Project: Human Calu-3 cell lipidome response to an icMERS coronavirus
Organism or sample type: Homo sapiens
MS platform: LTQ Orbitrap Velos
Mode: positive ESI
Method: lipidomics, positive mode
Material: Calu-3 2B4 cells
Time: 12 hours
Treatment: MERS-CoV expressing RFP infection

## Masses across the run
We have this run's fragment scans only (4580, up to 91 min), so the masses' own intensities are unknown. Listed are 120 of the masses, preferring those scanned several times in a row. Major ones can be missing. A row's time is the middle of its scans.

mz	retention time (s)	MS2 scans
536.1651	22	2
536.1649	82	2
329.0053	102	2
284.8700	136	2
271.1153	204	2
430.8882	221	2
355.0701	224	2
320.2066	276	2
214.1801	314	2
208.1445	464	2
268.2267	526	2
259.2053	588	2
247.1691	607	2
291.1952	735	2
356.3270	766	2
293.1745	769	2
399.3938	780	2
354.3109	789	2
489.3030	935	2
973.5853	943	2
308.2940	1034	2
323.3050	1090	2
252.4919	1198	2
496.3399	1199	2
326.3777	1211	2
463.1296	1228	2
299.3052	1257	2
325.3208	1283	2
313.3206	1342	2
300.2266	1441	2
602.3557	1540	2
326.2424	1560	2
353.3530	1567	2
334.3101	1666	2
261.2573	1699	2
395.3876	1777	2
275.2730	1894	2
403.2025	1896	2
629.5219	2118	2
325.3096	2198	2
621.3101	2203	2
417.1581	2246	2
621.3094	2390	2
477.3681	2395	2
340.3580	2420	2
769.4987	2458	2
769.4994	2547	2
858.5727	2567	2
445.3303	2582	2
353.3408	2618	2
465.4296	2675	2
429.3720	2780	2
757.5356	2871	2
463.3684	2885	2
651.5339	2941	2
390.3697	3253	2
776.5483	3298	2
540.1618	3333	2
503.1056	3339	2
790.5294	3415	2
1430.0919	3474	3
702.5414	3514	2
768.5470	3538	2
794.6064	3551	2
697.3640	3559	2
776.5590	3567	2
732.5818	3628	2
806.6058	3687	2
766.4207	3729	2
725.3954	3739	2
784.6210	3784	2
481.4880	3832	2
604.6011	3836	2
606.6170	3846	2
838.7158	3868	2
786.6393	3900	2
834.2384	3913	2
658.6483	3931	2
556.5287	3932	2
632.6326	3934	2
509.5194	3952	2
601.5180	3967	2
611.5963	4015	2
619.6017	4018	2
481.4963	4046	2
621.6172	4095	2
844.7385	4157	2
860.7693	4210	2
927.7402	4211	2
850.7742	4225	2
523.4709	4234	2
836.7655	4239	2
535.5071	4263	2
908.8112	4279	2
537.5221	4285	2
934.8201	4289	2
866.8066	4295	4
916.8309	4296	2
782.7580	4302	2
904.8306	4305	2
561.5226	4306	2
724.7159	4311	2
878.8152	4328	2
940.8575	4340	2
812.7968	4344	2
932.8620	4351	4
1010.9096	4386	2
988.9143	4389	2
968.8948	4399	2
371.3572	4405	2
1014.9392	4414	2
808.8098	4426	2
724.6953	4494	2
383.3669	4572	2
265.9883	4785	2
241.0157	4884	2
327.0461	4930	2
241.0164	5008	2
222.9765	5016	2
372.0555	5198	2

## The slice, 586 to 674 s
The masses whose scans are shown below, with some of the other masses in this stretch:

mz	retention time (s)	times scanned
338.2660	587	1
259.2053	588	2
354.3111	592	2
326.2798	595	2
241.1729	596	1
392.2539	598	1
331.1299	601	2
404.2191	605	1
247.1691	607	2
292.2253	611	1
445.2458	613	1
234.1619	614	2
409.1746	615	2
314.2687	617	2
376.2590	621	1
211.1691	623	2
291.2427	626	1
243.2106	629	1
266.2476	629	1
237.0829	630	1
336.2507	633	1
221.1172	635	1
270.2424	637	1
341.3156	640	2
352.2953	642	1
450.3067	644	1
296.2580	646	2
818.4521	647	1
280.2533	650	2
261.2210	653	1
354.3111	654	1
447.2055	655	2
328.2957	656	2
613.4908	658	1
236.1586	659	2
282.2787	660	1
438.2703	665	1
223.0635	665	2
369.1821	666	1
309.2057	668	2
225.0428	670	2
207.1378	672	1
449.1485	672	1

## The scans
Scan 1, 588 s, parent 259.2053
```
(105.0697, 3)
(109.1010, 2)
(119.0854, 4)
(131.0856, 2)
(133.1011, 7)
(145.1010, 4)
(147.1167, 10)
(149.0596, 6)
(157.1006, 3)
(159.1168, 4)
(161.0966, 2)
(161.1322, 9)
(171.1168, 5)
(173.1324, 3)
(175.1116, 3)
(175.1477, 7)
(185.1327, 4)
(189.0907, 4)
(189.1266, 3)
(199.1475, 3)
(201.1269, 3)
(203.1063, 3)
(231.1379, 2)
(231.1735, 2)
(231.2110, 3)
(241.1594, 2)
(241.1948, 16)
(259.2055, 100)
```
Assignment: Composition C18H27O+; not identified further.

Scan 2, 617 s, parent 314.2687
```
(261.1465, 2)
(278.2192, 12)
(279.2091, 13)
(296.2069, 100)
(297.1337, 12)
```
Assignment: Ion formula probably C18H36NO3+. Some main peaks are unassigned, so the spectrum may be mixed.

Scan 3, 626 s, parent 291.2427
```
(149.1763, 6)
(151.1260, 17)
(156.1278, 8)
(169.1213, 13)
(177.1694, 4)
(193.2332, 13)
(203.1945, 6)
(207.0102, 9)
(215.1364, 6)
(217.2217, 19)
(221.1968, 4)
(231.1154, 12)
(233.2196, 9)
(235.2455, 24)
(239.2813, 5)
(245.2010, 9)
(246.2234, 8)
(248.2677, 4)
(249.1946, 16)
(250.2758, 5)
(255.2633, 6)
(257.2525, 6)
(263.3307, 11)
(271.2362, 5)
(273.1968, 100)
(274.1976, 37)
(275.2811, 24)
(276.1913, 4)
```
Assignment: Ion formula probably C18H31N2O+. This scan alone may not settle the call. Some main peaks are unassigned, so the spectrum may be mixed.

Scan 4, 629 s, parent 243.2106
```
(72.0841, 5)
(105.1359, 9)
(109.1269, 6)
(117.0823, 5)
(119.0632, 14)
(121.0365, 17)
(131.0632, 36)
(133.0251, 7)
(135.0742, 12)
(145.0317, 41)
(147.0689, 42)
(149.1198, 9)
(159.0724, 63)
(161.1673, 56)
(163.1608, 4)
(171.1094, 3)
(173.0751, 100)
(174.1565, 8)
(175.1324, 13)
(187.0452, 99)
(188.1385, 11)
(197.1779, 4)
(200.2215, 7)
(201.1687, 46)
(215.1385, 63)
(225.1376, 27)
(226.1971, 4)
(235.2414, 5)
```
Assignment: Composition C18H27+; not identified further. This scan alone may not settle the call. Some main peaks are unassigned, so the spectrum may be mixed.

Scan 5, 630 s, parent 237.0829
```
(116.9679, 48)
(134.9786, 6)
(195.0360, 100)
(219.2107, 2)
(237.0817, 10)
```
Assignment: Reads as inorganic or metal-containing ion.

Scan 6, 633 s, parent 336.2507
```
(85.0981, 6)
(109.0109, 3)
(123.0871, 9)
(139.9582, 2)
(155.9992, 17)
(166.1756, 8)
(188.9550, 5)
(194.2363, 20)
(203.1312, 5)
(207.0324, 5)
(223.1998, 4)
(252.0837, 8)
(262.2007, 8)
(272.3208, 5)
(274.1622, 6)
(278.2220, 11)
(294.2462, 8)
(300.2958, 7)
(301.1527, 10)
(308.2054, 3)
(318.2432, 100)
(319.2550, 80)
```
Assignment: Ion formula probably C18H35NNaO3+. This ion alone may not settle the call.

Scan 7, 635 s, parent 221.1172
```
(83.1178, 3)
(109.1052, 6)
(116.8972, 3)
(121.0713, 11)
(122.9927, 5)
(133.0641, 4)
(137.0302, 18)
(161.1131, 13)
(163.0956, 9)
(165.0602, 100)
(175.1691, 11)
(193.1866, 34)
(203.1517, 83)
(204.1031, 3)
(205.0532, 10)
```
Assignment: Composition C13H17O3+; not identified further. This scan alone may not settle the call. Some main peaks are unassigned, so the spectrum may be mixed.

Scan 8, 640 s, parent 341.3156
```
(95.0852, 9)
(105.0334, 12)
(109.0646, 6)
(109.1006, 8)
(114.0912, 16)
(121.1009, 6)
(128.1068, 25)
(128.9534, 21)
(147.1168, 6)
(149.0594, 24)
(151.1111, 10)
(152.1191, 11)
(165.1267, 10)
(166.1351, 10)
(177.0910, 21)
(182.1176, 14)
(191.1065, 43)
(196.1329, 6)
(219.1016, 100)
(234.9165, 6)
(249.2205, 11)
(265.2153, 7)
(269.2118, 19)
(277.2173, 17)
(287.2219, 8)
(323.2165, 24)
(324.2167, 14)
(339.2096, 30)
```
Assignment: Ion formula probably C20H41N2O2+. This scan alone may not settle the call.

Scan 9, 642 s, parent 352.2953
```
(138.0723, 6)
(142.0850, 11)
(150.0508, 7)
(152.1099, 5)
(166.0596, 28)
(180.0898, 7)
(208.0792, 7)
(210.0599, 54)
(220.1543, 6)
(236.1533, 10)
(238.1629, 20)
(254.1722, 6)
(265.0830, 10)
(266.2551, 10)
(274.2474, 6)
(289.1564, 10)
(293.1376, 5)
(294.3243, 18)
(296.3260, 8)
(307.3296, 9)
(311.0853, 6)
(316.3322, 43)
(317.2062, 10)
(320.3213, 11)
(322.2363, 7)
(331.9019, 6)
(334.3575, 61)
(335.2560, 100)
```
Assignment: Ion formula probably C20H38N3O2+. Some main peaks are unassigned, so the spectrum may be mixed.

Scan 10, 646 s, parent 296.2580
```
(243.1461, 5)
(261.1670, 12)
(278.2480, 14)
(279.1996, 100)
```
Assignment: Composition C18H34NO2+; not identified further. Some main peaks are unassigned, so the spectrum may be mixed.

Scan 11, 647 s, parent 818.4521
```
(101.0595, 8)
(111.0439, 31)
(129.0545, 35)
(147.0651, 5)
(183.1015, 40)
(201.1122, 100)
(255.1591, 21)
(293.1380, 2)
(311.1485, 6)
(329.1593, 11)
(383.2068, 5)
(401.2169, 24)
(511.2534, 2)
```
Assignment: Tentatively O=C1CCCCC(=O)OCCCCOC(=O)CCCCC(=O)OCCCCOC(=O)CCCCC(=O)OCCCCOC(=O)CCCCC(=O)OCCCCO1 (C40H64O16, [M+NH4]+).
Candidates for C40H64O16 [M+NH4]+, with the chance of each:
0.61 O=C1CCCCC(=O)OCCCCOC(=O)CCCCC(=O)OCCCCOC(=O)CCCCC(=O)OCCCCOC(=O)CCCCC(=O)OCCCCO1
0.39 something else

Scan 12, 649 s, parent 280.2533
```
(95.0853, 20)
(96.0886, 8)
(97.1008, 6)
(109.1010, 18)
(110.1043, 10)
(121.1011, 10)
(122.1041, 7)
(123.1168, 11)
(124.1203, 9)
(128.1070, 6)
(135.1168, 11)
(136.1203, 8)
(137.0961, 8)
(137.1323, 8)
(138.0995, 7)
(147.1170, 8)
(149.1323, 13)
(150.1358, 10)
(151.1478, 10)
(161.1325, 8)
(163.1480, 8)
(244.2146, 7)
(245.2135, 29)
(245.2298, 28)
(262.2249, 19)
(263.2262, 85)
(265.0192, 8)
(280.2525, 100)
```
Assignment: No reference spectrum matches. Formula: undetermined. Precursor loses NH3 to 263.2262.

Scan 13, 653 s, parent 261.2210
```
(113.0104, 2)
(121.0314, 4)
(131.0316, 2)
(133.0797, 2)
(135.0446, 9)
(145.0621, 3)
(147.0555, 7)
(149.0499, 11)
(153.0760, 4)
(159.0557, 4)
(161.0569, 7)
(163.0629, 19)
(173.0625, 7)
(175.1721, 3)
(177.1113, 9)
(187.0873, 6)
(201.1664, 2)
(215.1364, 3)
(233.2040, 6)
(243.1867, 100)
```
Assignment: Ion formula probably C18H29O+. This scan alone may not settle the call. Some main peaks are unassigned, so the spectrum may be mixed.

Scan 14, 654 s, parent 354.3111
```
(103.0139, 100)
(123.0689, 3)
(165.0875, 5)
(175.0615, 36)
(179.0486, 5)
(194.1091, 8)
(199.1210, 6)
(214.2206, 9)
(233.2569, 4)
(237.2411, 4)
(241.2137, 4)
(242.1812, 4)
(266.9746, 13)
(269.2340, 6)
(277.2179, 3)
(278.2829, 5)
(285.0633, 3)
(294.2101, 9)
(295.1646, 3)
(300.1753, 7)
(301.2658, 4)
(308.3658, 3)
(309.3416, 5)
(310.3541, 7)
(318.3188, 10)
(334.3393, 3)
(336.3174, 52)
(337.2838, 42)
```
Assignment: Reads as siloxane background ion. This scan alone may not settle the call.

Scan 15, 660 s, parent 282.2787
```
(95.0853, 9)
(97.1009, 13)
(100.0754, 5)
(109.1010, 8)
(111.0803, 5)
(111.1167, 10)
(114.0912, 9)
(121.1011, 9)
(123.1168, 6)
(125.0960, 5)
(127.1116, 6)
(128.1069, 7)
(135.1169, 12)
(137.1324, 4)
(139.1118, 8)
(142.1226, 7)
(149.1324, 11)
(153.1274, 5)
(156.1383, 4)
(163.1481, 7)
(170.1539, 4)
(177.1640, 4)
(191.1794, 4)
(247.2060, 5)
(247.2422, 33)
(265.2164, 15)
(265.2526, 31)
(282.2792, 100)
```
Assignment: Tentatively the lipid FA 18:1 amide (C18H35NO, [M+H]+).

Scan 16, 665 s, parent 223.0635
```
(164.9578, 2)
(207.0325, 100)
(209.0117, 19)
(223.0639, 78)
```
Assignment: Reads as siloxane background ion.

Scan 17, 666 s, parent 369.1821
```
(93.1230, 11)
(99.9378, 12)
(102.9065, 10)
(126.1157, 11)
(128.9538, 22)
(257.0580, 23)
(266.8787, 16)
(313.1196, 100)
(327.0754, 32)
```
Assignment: Ion formula probably C21H25N2O4+.

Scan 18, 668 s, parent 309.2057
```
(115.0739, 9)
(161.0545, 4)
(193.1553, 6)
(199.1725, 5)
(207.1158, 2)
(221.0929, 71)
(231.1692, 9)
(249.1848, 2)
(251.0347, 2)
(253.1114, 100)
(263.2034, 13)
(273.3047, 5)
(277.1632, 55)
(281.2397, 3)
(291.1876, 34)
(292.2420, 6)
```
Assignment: Composition C18H29O4+; not identified further. This scan alone may not settle the call. Some main peaks are unassigned, so the spectrum may be mixed.

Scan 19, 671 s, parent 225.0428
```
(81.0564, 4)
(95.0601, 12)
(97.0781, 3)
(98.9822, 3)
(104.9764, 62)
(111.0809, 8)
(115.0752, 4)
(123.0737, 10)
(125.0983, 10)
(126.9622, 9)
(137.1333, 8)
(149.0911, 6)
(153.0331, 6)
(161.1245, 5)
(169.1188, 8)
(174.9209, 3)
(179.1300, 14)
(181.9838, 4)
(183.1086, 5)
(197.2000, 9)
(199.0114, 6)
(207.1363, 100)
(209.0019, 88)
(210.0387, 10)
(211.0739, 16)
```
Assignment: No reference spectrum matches. Formula: undetermined. By mass alone: 95.0601 C5H7N2+.

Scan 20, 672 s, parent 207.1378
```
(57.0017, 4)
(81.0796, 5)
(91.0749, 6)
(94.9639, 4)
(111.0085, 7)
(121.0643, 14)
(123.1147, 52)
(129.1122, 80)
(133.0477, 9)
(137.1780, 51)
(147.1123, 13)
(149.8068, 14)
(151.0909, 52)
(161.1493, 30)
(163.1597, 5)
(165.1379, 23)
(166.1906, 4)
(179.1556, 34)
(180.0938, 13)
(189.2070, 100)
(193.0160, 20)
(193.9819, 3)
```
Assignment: Composition C13H19O2+; not identified further. This scan alone may not settle the call. Some main peaks are unassigned, so the spectrum may be mixed.

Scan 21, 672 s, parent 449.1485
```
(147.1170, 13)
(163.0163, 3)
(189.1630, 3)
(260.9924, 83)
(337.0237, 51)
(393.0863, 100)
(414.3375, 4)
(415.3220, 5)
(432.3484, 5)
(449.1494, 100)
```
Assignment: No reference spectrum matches. Ranked ion formulas (unconfirmed): C20H25N4O6S+ 0.33. Precursor loses C4H8 to 393.0863. By mass alone: 147.1170 C11H15+.

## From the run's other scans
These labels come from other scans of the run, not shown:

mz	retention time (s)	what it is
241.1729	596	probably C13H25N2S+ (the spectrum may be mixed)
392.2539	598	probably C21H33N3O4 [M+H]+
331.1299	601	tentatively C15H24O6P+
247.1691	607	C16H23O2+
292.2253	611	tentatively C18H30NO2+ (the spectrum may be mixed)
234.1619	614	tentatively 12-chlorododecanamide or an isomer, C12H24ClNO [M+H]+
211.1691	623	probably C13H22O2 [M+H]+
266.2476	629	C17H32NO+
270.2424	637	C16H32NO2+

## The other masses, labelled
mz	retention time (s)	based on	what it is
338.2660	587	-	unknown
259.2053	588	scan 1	C18H27O+
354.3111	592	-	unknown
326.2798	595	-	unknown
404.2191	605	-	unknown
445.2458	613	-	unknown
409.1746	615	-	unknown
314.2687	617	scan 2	tentatively C18H36NO3+ (the spectrum may be mixed)
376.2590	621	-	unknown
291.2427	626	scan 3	tentatively C18H31N2O+ (the spectrum may be mixed)
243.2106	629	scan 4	probably C18H27+ (the spectrum may be mixed)
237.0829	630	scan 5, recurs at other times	probably an inorganic or metal-containing ion (perhaps background, or a peak's tail)
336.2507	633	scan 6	tentatively C18H35NNaO3+
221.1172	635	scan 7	probably C13H17O3+ (the spectrum may be mixed)
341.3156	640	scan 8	tentatively C20H41N2O2+
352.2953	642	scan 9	tentatively C20H38N3O2+ (the spectrum may be mixed)
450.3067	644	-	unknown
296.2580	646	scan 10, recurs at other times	probably C18H34NO2+ (the spectrum may be mixed) (perhaps background, or a peak's tail)
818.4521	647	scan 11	tentatively O=C1CCCCC(=O)OCCCCOC(=O)CCCCC(=O)OCCCCOC(=O)CCCCC(=O)OCCCCOC(=O)CCCCC(=O)OCCCCO1, C40H64O16 [M+NH4]+, usually a lab contaminant
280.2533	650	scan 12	unknown
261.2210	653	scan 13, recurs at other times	tentatively C18H29O+ (the spectrum may be mixed) (perhaps background, or a peak's tail)
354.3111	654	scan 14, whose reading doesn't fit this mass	unknown
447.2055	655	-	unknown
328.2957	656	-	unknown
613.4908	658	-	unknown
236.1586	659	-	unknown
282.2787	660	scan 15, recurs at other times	tentatively FA 18:1 amide, C18H35NO [M+H]+, usually a lab contaminant (perhaps background, or a peak's tail)
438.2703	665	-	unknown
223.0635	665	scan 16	probably a siloxane background ion
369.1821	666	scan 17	tentatively C21H25N2O4+
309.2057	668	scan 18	probably C18H29O4+ (the spectrum may be mixed)
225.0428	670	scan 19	unknown
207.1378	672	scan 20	probably C13H19O2+ (the spectrum may be mixed)
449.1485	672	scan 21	unknown